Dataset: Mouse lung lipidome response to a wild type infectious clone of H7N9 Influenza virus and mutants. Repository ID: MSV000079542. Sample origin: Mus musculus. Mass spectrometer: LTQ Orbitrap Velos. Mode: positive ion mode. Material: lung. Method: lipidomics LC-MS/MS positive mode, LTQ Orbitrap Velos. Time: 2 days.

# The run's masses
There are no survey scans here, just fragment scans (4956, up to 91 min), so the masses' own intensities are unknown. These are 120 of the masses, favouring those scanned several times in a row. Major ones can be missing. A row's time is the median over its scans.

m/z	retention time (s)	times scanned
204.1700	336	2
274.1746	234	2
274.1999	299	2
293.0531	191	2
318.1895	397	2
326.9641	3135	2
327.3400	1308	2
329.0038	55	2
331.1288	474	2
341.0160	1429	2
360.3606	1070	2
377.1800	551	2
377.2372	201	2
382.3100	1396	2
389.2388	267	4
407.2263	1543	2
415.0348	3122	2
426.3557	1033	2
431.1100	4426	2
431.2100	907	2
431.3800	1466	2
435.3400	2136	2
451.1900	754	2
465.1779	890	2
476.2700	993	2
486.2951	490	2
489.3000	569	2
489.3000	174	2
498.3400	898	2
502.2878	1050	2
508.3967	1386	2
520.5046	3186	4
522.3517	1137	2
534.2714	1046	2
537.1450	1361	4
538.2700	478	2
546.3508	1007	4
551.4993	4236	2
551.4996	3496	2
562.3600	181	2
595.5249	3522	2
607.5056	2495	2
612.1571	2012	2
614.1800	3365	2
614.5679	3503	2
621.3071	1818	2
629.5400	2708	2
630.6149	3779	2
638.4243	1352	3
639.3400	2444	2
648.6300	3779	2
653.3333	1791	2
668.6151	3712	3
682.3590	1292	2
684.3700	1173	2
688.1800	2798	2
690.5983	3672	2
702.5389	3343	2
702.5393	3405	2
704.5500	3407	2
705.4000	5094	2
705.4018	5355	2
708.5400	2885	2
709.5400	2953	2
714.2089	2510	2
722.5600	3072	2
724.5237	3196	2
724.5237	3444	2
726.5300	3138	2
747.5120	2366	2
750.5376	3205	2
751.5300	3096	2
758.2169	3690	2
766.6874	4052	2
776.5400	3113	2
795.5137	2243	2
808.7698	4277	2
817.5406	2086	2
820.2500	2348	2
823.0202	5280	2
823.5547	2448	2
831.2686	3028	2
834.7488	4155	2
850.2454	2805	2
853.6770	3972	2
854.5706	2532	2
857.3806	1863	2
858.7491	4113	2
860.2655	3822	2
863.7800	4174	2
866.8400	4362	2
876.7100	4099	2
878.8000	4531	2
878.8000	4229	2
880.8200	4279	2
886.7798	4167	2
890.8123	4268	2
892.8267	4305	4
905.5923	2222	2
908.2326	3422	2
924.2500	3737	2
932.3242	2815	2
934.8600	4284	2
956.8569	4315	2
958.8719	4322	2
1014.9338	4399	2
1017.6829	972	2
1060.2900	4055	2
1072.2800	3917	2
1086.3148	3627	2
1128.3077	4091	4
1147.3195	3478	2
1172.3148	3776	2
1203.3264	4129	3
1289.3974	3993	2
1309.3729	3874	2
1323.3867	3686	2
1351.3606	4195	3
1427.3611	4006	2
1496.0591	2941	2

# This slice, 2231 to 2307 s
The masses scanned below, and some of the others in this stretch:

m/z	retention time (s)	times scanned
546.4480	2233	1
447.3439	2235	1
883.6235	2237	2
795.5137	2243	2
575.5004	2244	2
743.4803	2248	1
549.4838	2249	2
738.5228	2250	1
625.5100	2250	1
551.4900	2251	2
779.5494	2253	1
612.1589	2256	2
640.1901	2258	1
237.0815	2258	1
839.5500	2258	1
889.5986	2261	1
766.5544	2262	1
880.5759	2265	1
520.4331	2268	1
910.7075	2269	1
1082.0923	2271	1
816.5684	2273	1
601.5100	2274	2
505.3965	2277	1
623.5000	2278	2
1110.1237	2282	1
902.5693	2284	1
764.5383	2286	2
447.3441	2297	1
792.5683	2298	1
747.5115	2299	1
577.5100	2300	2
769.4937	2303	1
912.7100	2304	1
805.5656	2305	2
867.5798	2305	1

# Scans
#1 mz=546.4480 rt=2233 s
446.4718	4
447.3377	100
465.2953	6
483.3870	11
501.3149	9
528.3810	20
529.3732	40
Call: Ion formula probably C34H60NO4+.

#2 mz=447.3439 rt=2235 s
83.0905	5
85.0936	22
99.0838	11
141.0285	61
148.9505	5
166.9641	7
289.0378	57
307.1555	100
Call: Ion formula probably C28H47O4+. This scan alone may not settle the call. Some main peaks are unassigned, so the spectrum may be mixed.

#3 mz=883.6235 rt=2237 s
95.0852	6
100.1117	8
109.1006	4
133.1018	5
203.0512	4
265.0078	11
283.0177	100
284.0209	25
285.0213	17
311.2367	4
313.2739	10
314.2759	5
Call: Small ions: 100.1117 C6H14N+, 95.0852 C7H11+. No formula scored well. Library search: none.

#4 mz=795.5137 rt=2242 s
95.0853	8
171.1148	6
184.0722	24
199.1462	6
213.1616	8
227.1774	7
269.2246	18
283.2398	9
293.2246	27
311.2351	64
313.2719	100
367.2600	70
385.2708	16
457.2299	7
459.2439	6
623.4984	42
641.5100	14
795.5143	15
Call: Ion C44H76O10P+, likely [M+H-H2O]+ of C44H77O11P; structure open. Confidence 0.96. Likely class: Glycerophospholipids.
Peak formulas, by exact mass:
  795.5143 = precursor
  313.2719 = C19H37O3+
  311.2351 = C22H31O+
  293.2246 = C22H29+
  283.2398 = C21H31+
  269.2246 = C20H29+
  227.1774 = C17H23+
  199.1462 = C15H19+
  95.0853 = C7H11+

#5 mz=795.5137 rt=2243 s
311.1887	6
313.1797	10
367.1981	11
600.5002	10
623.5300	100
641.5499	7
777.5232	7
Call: Ion C44H76O10P+, likely [M+H-H2O]+ of C44H77O11P; structure open. Confidence 0.90. Likely class: Glycerophospholipids. This scan alone may not settle the call.
Peak formulas, by exact mass:
  641.5499 = C42H73O4+
  313.1797 = C20H25O3+

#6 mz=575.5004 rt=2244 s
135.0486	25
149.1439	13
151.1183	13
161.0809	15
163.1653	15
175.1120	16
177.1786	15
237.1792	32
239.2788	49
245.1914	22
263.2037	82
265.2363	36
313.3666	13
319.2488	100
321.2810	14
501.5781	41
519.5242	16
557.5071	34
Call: Composition C37H67O4+; not identified further. This scan alone may not settle the call. Some main peaks are unassigned, so the spectrum may be mixed.

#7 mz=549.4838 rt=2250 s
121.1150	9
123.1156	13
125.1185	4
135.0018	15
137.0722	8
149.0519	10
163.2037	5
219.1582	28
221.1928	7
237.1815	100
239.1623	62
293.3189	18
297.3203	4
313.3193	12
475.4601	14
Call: Composition C35H65O4+; not identified further. This scan alone may not settle the call.

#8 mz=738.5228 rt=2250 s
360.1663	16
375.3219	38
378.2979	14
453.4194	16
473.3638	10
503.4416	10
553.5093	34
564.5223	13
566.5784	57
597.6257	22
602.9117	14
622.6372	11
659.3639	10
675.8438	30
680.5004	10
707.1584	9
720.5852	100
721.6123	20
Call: Ion formula probably C38H77NO10P+. Some main peaks are unassigned, so the spectrum may be mixed.

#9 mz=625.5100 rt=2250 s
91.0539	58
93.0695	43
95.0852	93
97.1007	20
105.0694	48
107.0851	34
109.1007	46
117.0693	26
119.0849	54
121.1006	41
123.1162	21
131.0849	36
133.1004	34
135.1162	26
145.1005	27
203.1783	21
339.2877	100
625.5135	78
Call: Small ions: 145.1005 C11H13+, 135.1162 C10H15+, 133.1004 C10H13+, 131.0849 C10H11+, 123.1162 C9H15+, 121.1006 C9H13+, 119.0849 C9H11+, 117.0693 C9H9+, 109.1007 C8H13+, 107.0851 C8H11+, 105.0694 C8H9+, 97.1007 C7H13+, 95.0852 C7H11+, 93.0695 C7H9+, 91.0539 C7H7+. Often a marker: 91.0539 (benzyl or tropylium); isomers are possible. Tentative formulas, best first: C36H69N2O6+, score 0.39. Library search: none.

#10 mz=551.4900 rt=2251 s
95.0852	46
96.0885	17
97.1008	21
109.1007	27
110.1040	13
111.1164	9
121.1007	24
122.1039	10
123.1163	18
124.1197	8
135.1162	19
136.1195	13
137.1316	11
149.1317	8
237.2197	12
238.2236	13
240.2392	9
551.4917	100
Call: Ion formula probably C35H65O4+.

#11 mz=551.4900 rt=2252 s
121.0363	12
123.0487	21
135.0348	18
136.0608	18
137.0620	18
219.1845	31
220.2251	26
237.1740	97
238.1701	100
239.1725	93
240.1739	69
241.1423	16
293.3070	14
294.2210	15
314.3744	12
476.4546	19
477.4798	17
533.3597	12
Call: Ion formula probably C35H65O4+. What was isolated is the M+2 isotope of that ion.

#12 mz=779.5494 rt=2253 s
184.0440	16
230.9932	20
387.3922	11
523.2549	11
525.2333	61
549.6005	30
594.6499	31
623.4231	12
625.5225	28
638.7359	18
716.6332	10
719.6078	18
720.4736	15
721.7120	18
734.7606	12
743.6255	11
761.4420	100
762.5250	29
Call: Ion formula probably C40H80N2O10P+. This scan alone may not settle the call. Some main peaks are unassigned, so the spectrum may be mixed.

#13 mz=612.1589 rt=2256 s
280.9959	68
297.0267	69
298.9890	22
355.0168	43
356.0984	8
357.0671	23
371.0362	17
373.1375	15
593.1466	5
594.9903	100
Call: Reads as siloxane background ion. This scan alone may not settle the call. Confidence 0.93.

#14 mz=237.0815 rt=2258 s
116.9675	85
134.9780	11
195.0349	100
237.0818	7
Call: Reads as inorganic or metal-containing ion. Confidence 0.93.

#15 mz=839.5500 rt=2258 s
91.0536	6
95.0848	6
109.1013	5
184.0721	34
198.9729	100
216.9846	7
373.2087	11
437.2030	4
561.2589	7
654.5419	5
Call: Small ions: 95.0848 C7H11+, 91.0536 C7H7+. No formula scored well. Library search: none.

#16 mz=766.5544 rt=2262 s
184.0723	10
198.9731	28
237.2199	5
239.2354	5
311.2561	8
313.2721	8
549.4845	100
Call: Ion formula probably C40H81NO10P+. Confidence 0.54.
Peak formulas, by exact mass:
  549.4845 = C35H65O4+
  313.2721 = C19H37O3+
  311.2561 = C19H35O3+
  239.2354 = C16H31O+
  237.2199 = C16H29O+
  184.0723 = C5H15NO4P+

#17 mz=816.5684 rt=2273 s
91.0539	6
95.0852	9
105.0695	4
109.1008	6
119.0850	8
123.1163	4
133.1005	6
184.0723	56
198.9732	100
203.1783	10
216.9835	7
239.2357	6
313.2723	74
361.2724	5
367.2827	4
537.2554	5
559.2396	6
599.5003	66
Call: Probably PS 38:2, C44H82NO10P, as [M+H]+. This scan alone may not settle the call. Confidence 0.76.
Peak formulas, by exact mass:
  599.5003 = C39H67O4+
  367.2827 = C22H39O4+
  361.2724 = C23H37O3+
  313.2723 = C19H37O3+
  239.2357 = C16H31O+
  203.1783 = C15H23+
  184.0723 = C5H15NO4P+
  133.1005 = C10H13+
  123.1163 = C9H15+
  119.0850 = C9H11+
  109.1008 = C8H13+
  105.0695 = C8H9+
  95.0852 = C7H11+
  91.0539 = C7H7+

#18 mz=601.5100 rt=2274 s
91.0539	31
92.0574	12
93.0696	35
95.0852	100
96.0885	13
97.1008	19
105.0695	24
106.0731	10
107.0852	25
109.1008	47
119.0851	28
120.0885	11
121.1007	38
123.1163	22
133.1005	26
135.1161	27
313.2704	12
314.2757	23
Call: Tentative formulas, best first: C34H69N2O6+, score 0.54. The first would be C34H65NO6 as [M+NH4]+. Assuming C34H69N2O6+: assigned product ions: 135.1161 C10H15+, 133.1005 C10H13+, 123.1163 C9H15+, 121.1007 C9H13+, 119.0851 C9H11+, 109.1008 C8H13+, 107.0852 C8H11+, 105.0695 C8H9+, 97.1008 C7H13+, 95.0852 C7H11+, 93.0696 C7H9+, 91.0539 C7H7+. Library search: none.

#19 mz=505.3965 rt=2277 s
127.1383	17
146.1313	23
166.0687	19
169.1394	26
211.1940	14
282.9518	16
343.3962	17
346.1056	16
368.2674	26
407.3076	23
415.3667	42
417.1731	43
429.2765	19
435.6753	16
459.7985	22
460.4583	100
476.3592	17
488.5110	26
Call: Ion formula probably C30H53N2O4+. This scan alone may not settle the call. Some main peaks are unassigned, so the spectrum may be mixed.

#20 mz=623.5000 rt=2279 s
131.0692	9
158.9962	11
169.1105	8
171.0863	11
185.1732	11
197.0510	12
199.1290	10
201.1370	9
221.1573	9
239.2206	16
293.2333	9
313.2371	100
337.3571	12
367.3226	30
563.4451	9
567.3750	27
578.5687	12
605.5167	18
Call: Composition C41H67O4+; not identified further. This scan alone may not settle the call.

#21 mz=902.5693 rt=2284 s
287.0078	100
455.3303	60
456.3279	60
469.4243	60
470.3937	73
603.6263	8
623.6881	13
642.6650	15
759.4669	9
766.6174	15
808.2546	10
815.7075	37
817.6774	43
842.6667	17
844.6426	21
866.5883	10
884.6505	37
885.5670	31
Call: Ion formula probably C47H85NO13P+. Confidence 0.54.
Peak formulas, by exact mass:
  885.5670 = C47H84NO12P+•
  766.6174 = C45H84NO8+
  469.4243 = C29H57O4+
  456.3279 = C25H46NO6+
  455.3303 = C33H43O+
  287.0078 = C14H8O5P+

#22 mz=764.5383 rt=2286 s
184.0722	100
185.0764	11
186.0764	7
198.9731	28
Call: Probably PS 34:0, C40H78NO10P, as [M+H]+. Confidence 0.79.
Peak formulas, by exact mass:
  184.0722 = C5H15NO4P+

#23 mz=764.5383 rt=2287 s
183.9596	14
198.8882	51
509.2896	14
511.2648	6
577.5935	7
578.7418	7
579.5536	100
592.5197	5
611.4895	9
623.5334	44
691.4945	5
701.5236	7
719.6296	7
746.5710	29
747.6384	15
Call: Ion formula probably C40H79NO10P+. Confidence 0.76. Likely class: Glycerophospholipids.
Peak formulas, by exact mass:
  623.5334 = C35H76O6P+
  511.2648 = C23H44O10P+

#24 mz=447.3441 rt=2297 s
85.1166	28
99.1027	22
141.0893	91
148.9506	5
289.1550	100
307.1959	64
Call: Ion formula probably C28H47O4+. Some main peaks are unassigned, so the spectrum may be mixed.

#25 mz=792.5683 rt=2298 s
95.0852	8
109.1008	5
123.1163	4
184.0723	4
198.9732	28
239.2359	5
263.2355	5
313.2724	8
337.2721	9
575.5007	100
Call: Ion formula probably C42H83NO10P+. Confidence 0.62.
Peak formulas, by exact mass:
  575.5007 = C37H67O4+
  337.2721 = C21H37O3+
  313.2724 = C19H37O3+
  263.2355 = C18H31O+
  239.2359 = C16H31O+
  184.0723 = C5H15NO4P+
  123.1163 = C9H15+
  109.1008 = C8H13+
  95.0852 = C7H11+

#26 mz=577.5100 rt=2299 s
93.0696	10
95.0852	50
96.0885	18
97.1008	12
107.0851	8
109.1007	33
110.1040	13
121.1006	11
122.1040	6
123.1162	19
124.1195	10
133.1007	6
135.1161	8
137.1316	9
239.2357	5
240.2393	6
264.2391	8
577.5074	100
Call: Small ions: 137.1316 C10H17+, 135.1161 C10H15+, 133.1007 C10H13+, 123.1162 C9H15+, 121.1006 C9H13+, 109.1007 C8H13+, 107.0851 C8H11+, 97.1008 C7H13+, 95.0852 C7H11+, 93.0696 C7H9+. No formula scored well. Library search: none.

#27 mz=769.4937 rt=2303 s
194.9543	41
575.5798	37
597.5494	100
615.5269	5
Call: Ion C40H75NaO10P+, likely [M+Na]+ of C40H75O10P; structure open. Confidence 0.91. Likely class: Glycerophospholipids. This scan alone may not settle the call.
Peak formulas, by exact mass:
  615.5269 = C38H72NaO4+

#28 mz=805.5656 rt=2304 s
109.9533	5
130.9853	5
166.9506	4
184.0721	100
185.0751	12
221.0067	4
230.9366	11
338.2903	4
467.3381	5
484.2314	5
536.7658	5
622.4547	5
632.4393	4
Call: Ion C42H82N2O10P+, likely [M+NH4]+ of C42H78NO10P; structure open. Confidence 0.71. Likely class: Glycerophospholipids.
Peak formulas, by exact mass:
  467.3381 = C26H48N2O3P+
  184.0721 = C5H15NO4P+

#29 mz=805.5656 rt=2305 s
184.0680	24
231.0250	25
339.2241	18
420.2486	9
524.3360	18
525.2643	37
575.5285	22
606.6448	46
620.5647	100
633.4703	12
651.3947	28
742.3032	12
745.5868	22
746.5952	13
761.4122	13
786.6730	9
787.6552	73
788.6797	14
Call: Tentatively the lipid PS 36:2 (C42H78NO10P, [M+NH4]+).

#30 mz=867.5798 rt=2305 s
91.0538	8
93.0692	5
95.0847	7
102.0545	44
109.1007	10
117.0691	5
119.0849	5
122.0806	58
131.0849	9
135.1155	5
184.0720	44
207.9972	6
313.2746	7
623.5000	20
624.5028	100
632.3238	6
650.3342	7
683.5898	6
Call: Small ions: 135.1155 C10H15+, 131.0849 C10H11+, 122.0806 C4H12NO3+, 119.0849 C9H11+, 109.1007 C8H13+, 102.0545 C4H8NO2+, 95.0847 C7H11+, 93.0692 C7H9+, 91.0538 C7H7+. No formula scored well. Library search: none.

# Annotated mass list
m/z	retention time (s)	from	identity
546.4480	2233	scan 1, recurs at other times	tentatively C34H60NO4+ (perhaps background, or a peak's tail)
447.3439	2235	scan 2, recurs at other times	tentatively C28H47O4+ (the spectrum may be mixed) (perhaps background, or a peak's tail)
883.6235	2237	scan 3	unassigned
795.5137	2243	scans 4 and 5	probably C44H77O11P [M+H-H2O]+
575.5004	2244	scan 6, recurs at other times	probably C37H67O4+ (the spectrum may be mixed) (perhaps background, or a peak's tail)
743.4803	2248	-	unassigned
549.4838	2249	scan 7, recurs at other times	probably C35H65O4+ (perhaps background, or a peak's tail)
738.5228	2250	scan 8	tentatively C38H77NO10P+ (the spectrum may be mixed)
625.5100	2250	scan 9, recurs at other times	unassigned (perhaps background, or a peak's tail)
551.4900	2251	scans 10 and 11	perhaps an isotope peak of C35H65O4+
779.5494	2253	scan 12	tentatively C40H80N2O10P+ (the spectrum may be mixed)
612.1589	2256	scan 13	probably a siloxane background ion
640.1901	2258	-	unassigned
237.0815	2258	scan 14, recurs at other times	probably an inorganic or metal-containing ion (perhaps background, or a peak's tail)
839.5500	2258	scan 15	unassigned
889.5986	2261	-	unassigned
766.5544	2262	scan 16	tentatively C40H81NO10P+
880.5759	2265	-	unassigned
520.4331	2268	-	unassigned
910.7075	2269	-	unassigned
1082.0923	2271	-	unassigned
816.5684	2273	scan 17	likely PS 38:2, C44H82NO10P [M+H]+
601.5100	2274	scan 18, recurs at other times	unassigned (perhaps background, or a peak's tail)
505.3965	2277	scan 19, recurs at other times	tentatively C30H53N2O4+ (the spectrum may be mixed) (perhaps background, or a peak's tail)
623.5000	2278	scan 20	probably C41H67O4+
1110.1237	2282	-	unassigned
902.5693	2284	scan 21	tentatively C47H85NO13P+
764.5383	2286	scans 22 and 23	likely PS 34:0, C40H78NO10P [M+H]+
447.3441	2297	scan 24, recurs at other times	tentatively C28H47O4+ (the spectrum may be mixed) (perhaps background, or a peak's tail)
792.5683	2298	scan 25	tentatively C42H83NO10P+
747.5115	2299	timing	probably [M+H]+ of the molecule that gives 769.4937 (C40H75O10P)
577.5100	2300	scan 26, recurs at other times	unassigned (perhaps background, or a peak's tail)
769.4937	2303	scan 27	probably C40H75O10P [M+Na]+
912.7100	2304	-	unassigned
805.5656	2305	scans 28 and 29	tentatively PS 36:2, C42H78NO10P [M+NH4]+
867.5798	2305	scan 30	unassigned

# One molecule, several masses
- At 2303 s, 2 masses probably come from one molecule, C40H75O10P: 769.4937 [M+Na]+ and 747.5115 [M+H]+.